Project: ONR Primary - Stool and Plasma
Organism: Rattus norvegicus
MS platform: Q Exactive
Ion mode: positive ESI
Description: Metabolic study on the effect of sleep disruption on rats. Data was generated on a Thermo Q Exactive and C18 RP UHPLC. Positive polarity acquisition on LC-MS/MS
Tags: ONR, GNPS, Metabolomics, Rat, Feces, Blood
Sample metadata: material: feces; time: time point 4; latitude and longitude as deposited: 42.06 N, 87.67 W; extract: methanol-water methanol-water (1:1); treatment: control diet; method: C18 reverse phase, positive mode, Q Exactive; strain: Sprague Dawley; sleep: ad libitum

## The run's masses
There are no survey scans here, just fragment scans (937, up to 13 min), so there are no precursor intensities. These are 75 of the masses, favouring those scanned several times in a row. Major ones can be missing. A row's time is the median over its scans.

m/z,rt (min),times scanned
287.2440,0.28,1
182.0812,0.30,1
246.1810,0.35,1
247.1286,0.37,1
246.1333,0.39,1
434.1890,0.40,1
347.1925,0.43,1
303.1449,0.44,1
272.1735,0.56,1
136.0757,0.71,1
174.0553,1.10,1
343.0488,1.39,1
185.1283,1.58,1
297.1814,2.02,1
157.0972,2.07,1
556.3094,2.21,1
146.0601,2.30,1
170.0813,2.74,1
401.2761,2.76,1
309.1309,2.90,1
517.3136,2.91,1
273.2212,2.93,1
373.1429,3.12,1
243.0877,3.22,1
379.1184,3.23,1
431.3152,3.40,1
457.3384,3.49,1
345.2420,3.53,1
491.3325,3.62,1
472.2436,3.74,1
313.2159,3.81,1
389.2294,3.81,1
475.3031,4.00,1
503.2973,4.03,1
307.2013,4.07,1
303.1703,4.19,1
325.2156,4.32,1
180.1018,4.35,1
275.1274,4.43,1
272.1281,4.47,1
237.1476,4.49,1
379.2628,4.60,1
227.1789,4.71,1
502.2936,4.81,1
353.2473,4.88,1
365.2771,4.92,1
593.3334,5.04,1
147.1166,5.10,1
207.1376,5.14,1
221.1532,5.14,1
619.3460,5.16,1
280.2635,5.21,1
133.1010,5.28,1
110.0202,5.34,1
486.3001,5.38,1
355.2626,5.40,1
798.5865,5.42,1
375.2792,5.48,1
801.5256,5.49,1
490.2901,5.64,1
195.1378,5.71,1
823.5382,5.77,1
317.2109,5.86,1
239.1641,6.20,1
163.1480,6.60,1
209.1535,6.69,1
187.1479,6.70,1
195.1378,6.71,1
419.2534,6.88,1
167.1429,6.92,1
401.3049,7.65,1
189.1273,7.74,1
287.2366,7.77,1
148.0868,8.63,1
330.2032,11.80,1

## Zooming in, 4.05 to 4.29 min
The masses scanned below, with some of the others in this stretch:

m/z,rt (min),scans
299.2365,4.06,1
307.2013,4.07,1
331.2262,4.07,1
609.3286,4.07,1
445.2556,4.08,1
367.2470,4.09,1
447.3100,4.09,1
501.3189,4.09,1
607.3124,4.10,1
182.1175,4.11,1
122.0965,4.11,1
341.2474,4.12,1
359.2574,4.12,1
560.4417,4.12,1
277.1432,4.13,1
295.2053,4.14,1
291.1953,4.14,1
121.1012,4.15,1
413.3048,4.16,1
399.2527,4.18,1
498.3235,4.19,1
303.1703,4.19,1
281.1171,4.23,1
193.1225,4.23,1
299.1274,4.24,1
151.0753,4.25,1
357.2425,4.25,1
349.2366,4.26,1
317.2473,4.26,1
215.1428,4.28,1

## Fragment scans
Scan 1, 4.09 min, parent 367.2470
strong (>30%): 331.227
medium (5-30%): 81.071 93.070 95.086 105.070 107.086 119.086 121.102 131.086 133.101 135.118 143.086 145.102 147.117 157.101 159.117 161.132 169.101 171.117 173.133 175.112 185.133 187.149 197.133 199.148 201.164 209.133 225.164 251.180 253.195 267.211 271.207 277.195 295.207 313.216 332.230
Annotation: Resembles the [M+H]+ spectrum of Ciprostene (CCCCCC(O)C=CC1C(O)CC2(C)CC(=CCCCC(=O)O)CC12, m/z 365.2686); the precursor differs by +O -CH2. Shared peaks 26, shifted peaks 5. That gives C21H34O5 ([M+H]+). The formula is firmer than the structure.
Peaks:
- 331.227 = C21H31O3+
- 313.216 = C21H29O2+
- 295.207 = C21H27O+
- 201.164 = C15H21+
- 197.133 = C15H17+
- 187.149 = C14H19+
- 185.133 = C14H17+
- 175.112 = C12H15O+
- 173.133 = C13H17+
- 171.117 = C13H15+
- 169.101 = C13H13+
- 159.117 = C12H15+
- 157.101 = C12H13+
- 147.117 = C11H15+
- 145.102 = C11H13+
- 143.086 = C11H11+
- 135.118 = C10H15+
- 133.101 = C10H13+
- 131.086 = C10H11+
- 121.102 = C9H13+
- 119.086 = C9H11+
- 107.086 = C8H11+
- 105.070 = C8H9+
- 95.086 = C7H11+
- 93.070 = C7H9+
- 81.071 = C6H9+

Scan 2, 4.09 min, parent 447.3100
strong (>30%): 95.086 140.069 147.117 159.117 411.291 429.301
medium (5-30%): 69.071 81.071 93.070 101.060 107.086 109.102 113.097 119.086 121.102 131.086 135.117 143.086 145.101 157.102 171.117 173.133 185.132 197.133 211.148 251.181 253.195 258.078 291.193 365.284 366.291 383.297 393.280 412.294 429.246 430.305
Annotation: Composition C27H43O5+; not identified further. Estimated probability 1.00. Class: Steroids and steroid derivatives.
Peaks:
- 429.301 = C27H41O4+
- 411.291 = C27H39O3+
- 393.280 = C27H37O2+
- 365.284 = C26H37O+
- 253.195 = C19H25+
- 197.133 = C15H17+
- 173.133 = C13H17+
- 171.117 = C13H15+
- 159.117 = C12H15+
- 157.102 = C12H13+
- 147.117 = C11H15+
- 145.101 = C11H13+
- 143.086 = C11H11+
- 135.117 = C10H15+
- 131.086 = C10H11+
- 121.102 = C9H13+
- 119.086 = C9H11+
- 113.097 = C7H13O+
- 109.102 = C8H13+
- 107.086 = C8H11+
- 101.060 = C5H9O2+
- 95.086 = C7H11+
- 93.070 = C7H9+
- 81.071 = C6H9+
- 69.071 = C5H9+

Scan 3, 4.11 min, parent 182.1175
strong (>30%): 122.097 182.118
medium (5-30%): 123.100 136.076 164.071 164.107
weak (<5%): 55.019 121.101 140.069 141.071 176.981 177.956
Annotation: Ion C10H16NO2+, likely [M+H]+ of C10H15NO2; structure open. Estimated probability 0.96.
Peaks:
- 182.118 = precursor
- 164.107 = C10H14NO+
- 136.076 = C8H10NO+
- 122.097 = C8H12N+
- 121.101 = C9H13+

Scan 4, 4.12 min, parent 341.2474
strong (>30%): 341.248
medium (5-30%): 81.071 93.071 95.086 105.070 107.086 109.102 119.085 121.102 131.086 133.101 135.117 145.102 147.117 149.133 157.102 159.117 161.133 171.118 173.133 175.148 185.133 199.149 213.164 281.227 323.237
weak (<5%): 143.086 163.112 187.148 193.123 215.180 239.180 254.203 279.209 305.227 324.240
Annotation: Composition C23H33O2+; not identified further. Estimated probability 1.00. Class: Steroids and steroid derivatives.
Peaks:
- 341.248 = precursor
- 323.237 = C23H31O+
- 305.227 = C23H29+
- 281.227 = C21H29+
- 254.203 = C19H26+•
- 239.180 = C18H23+
- 215.180 = C16H23+
- 213.164 = C16H21+
- 199.149 = C15H19+
- 193.123 = C12H17O2+
- 187.148 = C14H19+
- 185.133 = C14H17+
- 175.148 = C13H19+
- 173.133 = C13H17+
- 171.118 = C13H15+
- 163.112 = C11H15O+
- 161.133 = C12H17+
- 159.117 = C12H15+
- 157.102 = C12H13+
- 149.133 = C11H17+
- 147.117 = C11H15+
- 145.102 = C11H13+
- 143.086 = C11H11+
- 135.117 = C10H15+
- 133.101 = C10H13+
- 131.086 = C10H11+
- 121.102 = C9H13+
- 119.085 = C9H11+
- 109.102 = C8H13+
- 107.086 = C8H11+
- 105.070 = C8H9+
- 95.086 = C7H11+
- 93.071 = C7H9+
- 81.071 = C6H9+

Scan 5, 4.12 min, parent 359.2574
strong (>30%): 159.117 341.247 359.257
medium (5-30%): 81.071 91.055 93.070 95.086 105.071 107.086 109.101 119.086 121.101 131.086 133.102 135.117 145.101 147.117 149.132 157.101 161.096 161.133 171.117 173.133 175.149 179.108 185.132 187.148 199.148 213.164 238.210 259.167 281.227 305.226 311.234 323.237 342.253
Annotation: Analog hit: 9-acetyl-17-hydroxy-10,14-dimethyl-20-oxahexacyclo[11.9.0.0<2,10>.0<4,9>.0<14, 19>.0<19,21>]docosane | CC(=O)C12CCCCC1CC1C3CC4OC45CC(O)CCC5(C)C3CCC12C | [M+H]+ | delta -28.0313 | -C2H4. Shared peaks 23, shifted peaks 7. That gives C23H34O3 ([M+H]+). The scaffold is a hypothesis.
Peaks:
- 359.257 = precursor
- 341.247 = C23H33O2+
- 323.237 = C23H31O+
- 305.226 = C23H29+
- 281.227 = C21H29+
- 213.164 = C16H21+
- 199.148 = C15H19+
- 187.148 = C14H19+
- 185.132 = C14H17+
- 175.149 = C13H19+
- 173.133 = C13H17+
- 171.117 = C13H15+
- 161.133 = C12H17+
- 161.096 = C11H13O+
- 159.117 = C12H15+
- 157.101 = C12H13+
- 149.132 = C11H17+
- 147.117 = C11H15+
- 145.101 = C11H13+
- 135.117 = C10H15+
- 133.102 = C10H13+
- 131.086 = C10H11+
- 121.101 = C9H13+
- 119.086 = C9H11+
- 109.101 = C8H13+
- 107.086 = C8H11+
- 105.071 = C8H9+
- 95.086 = C7H11+
- 93.070 = C7H9+
- 91.055 = C7H7+
- 81.071 = C6H9+

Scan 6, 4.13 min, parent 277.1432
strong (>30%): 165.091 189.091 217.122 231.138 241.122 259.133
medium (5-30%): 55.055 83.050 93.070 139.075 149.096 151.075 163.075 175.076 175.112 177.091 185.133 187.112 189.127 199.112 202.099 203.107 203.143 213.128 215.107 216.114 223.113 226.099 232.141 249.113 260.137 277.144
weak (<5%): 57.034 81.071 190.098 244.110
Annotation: Ion C16H21O4+, likely [M+H]+ of C16H20O4; structure open. Estimated probability 0.85.
Peaks:
- 277.144 = precursor
- 259.133 = C16H19O3+
- 249.113 = C14H17O4+
- 241.122 = C16H17O2+
- 231.138 = C15H19O2+
- 226.099 = C15H14O2+•
- 223.113 = C16H15O+
- 217.122 = C14H17O2+
- 215.107 = C14H15O2+
- 213.128 = C15H17O+
- 203.143 = C14H19O+
- 203.107 = C13H15O2+
- 199.112 = C14H15O+
- 189.127 = C13H17O+
- 189.091 = C12H13O2+
- 187.112 = C13H15O+
- 185.133 = C14H17+
- 177.091 = C11H13O2+
- 175.112 = C12H15O+
- 175.076 = C11H11O2+
- 165.091 = C10H13O2+
- 163.075 = C10H11O2+
- 151.075 = C9H11O2+
- 149.096 = C10H13O+
- 139.075 = C8H11O2+
- 93.070 = C7H9+
- 83.050 = C5H7O+
- 81.071 = C6H9+
- 57.034 = C3H5O+
- 55.055 = C4H7+
Candidates, with the chance of each:
- CC1=C(C)C(=O)C(CCC2(C)CCC(=O)O2)=C(C)C1=O as [M+H]+: 0.21
- CC(=CCC1=C(C)C(=O)C(C)=C(C)C1=O)CCC(=O)O as [M+H]+: 0.16
- Tocopheronic acid, CC1=C(C)C(=O)C(CCC(C)(O)CCC(=O)O)=C(C)C1=O as [M+H-H2O]+: 0.07
- none of these: 0.56

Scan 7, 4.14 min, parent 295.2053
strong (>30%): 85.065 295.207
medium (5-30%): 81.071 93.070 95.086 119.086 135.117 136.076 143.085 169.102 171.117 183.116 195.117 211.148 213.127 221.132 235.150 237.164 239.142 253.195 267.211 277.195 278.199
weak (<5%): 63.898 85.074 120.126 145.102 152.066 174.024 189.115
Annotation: Composition C21H27O+; not identified further. Estimated probability 0.98.
Peaks:
- 295.207 = precursor
- 267.211 = C20H27+
- 253.195 = C19H25+
- 237.164 = C18H21+
- 213.127 = C15H17O+
- 211.148 = C16H19+
- 195.117 = C15H15+
- 171.117 = C13H15+
- 169.102 = C13H13+
- 145.102 = C11H13+
- 143.085 = C11H11+
- 135.117 = C10H15+
- 119.086 = C9H11+
- 95.086 = C7H11+
- 93.070 = C7H9+
- 85.065 = C5H9O+
- 81.071 = C6H9+
Candidates, with the chance of each:
- CC(=O)C1CCC2C3=CC=C4CC(O)CCC4(C)C3=CCC12C as [M+H-H2O]+: 0.21
- CC(=O)C1CCC2C3CCc4cc(C)ccc4C3=CCC12C as [M+H]+: 0.09
- CC(=O)C1CCC2=C3C=CC4=CC=CCC4(C)C3CCC21C as [M+H]+ (in silico): 0.03
- none of these: 0.67

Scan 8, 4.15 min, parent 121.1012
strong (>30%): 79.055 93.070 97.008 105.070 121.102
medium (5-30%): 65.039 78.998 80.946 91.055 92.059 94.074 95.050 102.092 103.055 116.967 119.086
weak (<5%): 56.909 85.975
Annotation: Composition C9H13+; not identified further. Estimated probability 1.00. Class: Benzene and substituted derivatives.
Peaks:
- 121.102 = precursor
- 105.070 = C8H9+
- 93.070 = C7H9+
- 91.055 = C7H7+
- 79.055 = C6H7+
- 65.039 = C5H5+

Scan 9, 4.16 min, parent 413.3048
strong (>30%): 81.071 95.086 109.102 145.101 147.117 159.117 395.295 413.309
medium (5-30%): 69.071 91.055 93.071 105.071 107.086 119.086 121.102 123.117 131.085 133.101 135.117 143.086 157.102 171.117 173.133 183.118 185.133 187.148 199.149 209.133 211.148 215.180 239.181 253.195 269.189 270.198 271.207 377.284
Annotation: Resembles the [M+H-H2O]+ spectrum of 9-acetyl-17-hydroxy-10,14-dimethyl-20-oxahexacyclo[11.9.0.0<2,10>.0<4,9>.0<14, 19>.0<19,21>]docosane (CC(=O)C12CCCCC1CC1C3CC4OC45CC(O)CCC5(C)C3CCC12C, m/z 369.2788); the precursor differs by +C2H4O. (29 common, 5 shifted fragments) That gives C27H41O3+. The link is tentative.
Peaks:
- 413.309 = precursor
- 395.295 = C27H39O2+
- 377.284 = C27H37O+
- 271.207 = C19H27O+
- 211.148 = C16H19+
- 199.149 = C15H19+
- 187.148 = C14H19+
- 185.133 = C14H17+
- 183.118 = C14H15+
- 173.133 = C13H17+
- 171.117 = C13H15+
- 159.117 = C12H15+
- 157.102 = C12H13+
- 147.117 = C11H15+
- 145.101 = C11H13+
- 143.086 = C11H11+
- 135.117 = C10H15+
- 133.101 = C10H13+
- 131.085 = C10H11+
- 121.102 = C9H13+
- 119.086 = C9H11+
- 109.102 = C8H13+
- 107.086 = C8H11+
- 105.071 = C8H9+
- 95.086 = C7H11+
- 93.071 = C7H9+
- 91.055 = C7H7+
- 81.071 = C6H9+

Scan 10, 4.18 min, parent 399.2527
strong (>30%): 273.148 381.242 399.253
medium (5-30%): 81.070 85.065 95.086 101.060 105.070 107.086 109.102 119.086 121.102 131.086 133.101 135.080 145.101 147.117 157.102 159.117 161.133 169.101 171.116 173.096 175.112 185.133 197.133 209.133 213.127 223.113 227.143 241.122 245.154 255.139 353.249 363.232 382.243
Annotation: Composition C25H35O4+; not identified further. Estimated probability 1.00. Class: Prenol lipids.
Peaks:
- 399.253 = precursor
- 381.242 = C25H33O3+
- 363.232 = C25H31O2+
- 353.249 = C24H33O2+
- 273.148 = C17H21O3+
- 255.139 = C17H19O2+
- 245.154 = C16H21O2+
- 241.122 = C16H17O2+
- 227.143 = C16H19O+
- 223.113 = C16H15O+
- 213.127 = C15H17O+
- 209.133 = C16H17+
- 197.133 = C15H17+
- 185.133 = C14H17+
- 175.112 = C12H15O+
- 173.096 = C12H13O+
- 171.116 = C13H15+
- 169.101 = C13H13+
- 161.133 = C12H17+
- 159.117 = C12H15+
- 157.102 = C12H13+
- 147.117 = C11H15+
- 145.101 = C11H13+
- 135.080 = C9H11O+
- 133.101 = C10H13+
- 131.086 = C10H11+
- 121.102 = C9H13+
- 119.086 = C9H11+
- 109.102 = C8H13+
- 107.086 = C8H11+
- 105.070 = C8H9+
- 101.060 = C5H9O2+
- 95.086 = C7H11+
- 85.065 = C5H9O+
- 81.070 = C6H9+

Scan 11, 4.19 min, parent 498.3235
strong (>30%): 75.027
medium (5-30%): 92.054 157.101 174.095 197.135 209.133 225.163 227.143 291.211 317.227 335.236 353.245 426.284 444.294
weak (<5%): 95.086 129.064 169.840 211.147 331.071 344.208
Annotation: Ion C27H48NO5S+, likely [M+H]+ of C27H47NO5S; structure open. Estimated probability 0.96. Class: Steroids and steroid derivatives.
Peaks:
- 444.294 = C27H42NO2S+
- 426.284 = C27H40NOS+
- 335.236 = C24H31O+
- 317.227 = C24H29+
- 227.143 = C16H19O+
- 225.163 = C17H21+
- 209.133 = C16H17+
- 174.095 = C8H16NOS+
- 157.101 = C12H13+
- 95.086 = C7H11+
- 92.054 = C3H10NS+
- 75.027 = C3H7S+
Candidates for C27H47NO5S [M+H]+, with the chance of each:
- CSCCNC(=O)CCC(C)C1CCC2C3C(O)C(O)C4CC(O)CCC4(C)C3CC(O)C12C (in silico): 0.14
- CSCCNC(=O)CCC(C)C1CCC2C3C(O)CC4(O)CC(O)CCC4(C)C3CC(O)C12C (in silico): 0.03
- none of these: 0.83

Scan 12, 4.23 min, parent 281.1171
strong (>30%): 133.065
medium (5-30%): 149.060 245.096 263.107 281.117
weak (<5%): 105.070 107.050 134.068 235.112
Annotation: Composition C18H17O3+; not identified further. Estimated probability 0.98. Class: Furanoid lignans.
Peaks:
- 281.117 = precursor
- 263.107 = C18H15O2+
- 245.096 = C18H13O+
- 149.060 = C9H9O2+
- 133.065 = C9H9O+
- 107.050 = C7H7O+

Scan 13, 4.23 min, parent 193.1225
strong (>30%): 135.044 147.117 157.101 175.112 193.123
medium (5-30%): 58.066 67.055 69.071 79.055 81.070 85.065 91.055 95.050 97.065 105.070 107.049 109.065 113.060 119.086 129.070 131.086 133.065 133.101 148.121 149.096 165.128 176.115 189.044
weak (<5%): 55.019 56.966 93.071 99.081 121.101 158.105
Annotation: Composition C12H17O2+; not identified further. Estimated probability 1.00.
Peaks:
- 193.123 = precursor
- 175.112 = C12H15O+
- 165.128 = C11H17O+
- 157.101 = C12H13+
- 149.096 = C10H13O+
- 147.117 = C11H15+
- 135.044 = C8H7O2+
- 133.101 = C10H13+
- 133.065 = C9H9O+
- 131.086 = C10H11+
- 129.070 = C10H9+
- 121.101 = C9H13+
- 119.086 = C9H11+
- 113.060 = C6H9O2+
- 109.065 = C7H9O+
- 107.049 = C7H7O+
- 105.070 = C8H9+
- 97.065 = C6H9O+
- 95.050 = C6H7O+
- 91.055 = C7H7+
- 85.065 = C5H9O+
- 81.070 = C6H9+
- 79.055 = C6H7+
- 69.071 = C5H9+
- 67.055 = C5H7+

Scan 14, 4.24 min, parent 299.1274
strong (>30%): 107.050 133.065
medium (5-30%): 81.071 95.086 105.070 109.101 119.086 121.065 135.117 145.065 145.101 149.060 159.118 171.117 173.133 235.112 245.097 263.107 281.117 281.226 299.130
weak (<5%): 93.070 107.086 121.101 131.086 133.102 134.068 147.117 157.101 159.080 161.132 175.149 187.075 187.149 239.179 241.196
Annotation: C18H18O4, [M+H]+: Enterolactone or an isomer (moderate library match). O=C1OCC(Cc2cccc(O)c2)C1Cc1cccc(O)c1. Compound class: Furanoid lignans.
Peaks:
- 299.130 = precursor
- 263.107 = C18H15O2+
- 245.097 = C18H13O+
- 235.112 = C17H15O+
- 187.075 = C12H11O2+
- 159.080 = C11H11O+
- 149.060 = C9H9O2+
- 145.065 = C10H9O+
- 133.065 = C9H9O+
- 121.065 = C8H9O+
- 107.050 = C7H7O+
- 105.070 = C8H9+

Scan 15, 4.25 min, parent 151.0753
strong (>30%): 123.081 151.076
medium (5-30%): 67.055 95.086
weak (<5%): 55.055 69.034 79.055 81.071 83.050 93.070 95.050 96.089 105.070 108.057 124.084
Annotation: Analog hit: 4-Methylcatechol | Cc1ccc(O)c(O)c1 | [M+H]+ | delta +26.0157 | +C2H2. 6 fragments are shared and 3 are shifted. Formula C9H10O2, [M+H]+. Probably C2H2 more (two carbons and a double bond); the site is not known. Treat the relationship as a lead only.
Peaks:
- 151.076 = precursor
- 123.081 = C8H11O+
- 105.070 = C8H9+
- 95.086 = C7H11+
- 95.050 = C6H7O+
- 93.070 = C7H9+
- 83.050 = C5H7O+
- 81.071 = C6H9+
- 79.055 = C6H7+
- 69.034 = C4H5O+
- 67.055 = C5H7+
- 55.055 = C4H7+

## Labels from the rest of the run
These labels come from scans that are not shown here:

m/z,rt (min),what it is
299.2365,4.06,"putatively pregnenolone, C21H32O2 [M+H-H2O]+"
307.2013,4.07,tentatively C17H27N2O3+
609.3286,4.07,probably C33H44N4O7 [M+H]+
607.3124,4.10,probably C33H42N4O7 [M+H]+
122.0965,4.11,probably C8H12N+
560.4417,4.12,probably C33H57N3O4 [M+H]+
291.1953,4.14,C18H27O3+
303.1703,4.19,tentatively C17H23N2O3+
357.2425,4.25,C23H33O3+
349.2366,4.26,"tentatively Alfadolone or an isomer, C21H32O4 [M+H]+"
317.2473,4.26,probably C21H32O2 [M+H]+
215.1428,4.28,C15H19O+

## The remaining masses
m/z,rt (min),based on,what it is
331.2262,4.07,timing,probably [M+H-2H2O]+ of the molecule that gives 367.2470 (C21H34O5)
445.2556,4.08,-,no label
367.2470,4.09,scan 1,probably C21H34O5 [M+H]+
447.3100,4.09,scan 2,C27H43O5+
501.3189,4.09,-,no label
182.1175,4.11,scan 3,probably C10H15NO2 [M+H]+
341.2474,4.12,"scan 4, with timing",probably [M+H-H2O]+ of the molecule that gives 359.2574 (C23H34O3)
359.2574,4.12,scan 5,probably C23H34O3 [M+H]+
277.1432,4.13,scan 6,probably C16H20O4 [M+H]+
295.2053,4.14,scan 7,C21H27O+
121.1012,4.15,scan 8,C9H13+
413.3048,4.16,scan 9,C27H41O3+
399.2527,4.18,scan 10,C25H35O4+
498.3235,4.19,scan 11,probably C27H47NO5S [M+H]+
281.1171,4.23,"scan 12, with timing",probably [M+H-H2O]+ of the molecule that gives 299.1274 (tentatively Enterolactone or an isomer)
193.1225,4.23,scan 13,C12H17O2+
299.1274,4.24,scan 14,"tentatively Enterolactone or an isomer, C18H18O4 [M+H]+"
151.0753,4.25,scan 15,probably C9H10O2 [M+H]+

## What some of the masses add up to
- At 4.09 min, 2 masses probably come from one molecule, C21H34O5: 367.2470 [M+H]+ and 331.2262 [M+H-2H2O]+.
- At 4.12 min, 2 masses probably come from one molecule, C23H34O3: 359.2574 [M+H]+ and 341.2474 [M+H-H2O]+.
- At 4.24 min, 2 masses probably come from one molecule, tentatively Enterolactone or an isomer (C18H18O4): 299.1274 [M+H]+ and 281.1171 [M+H-H2O]+.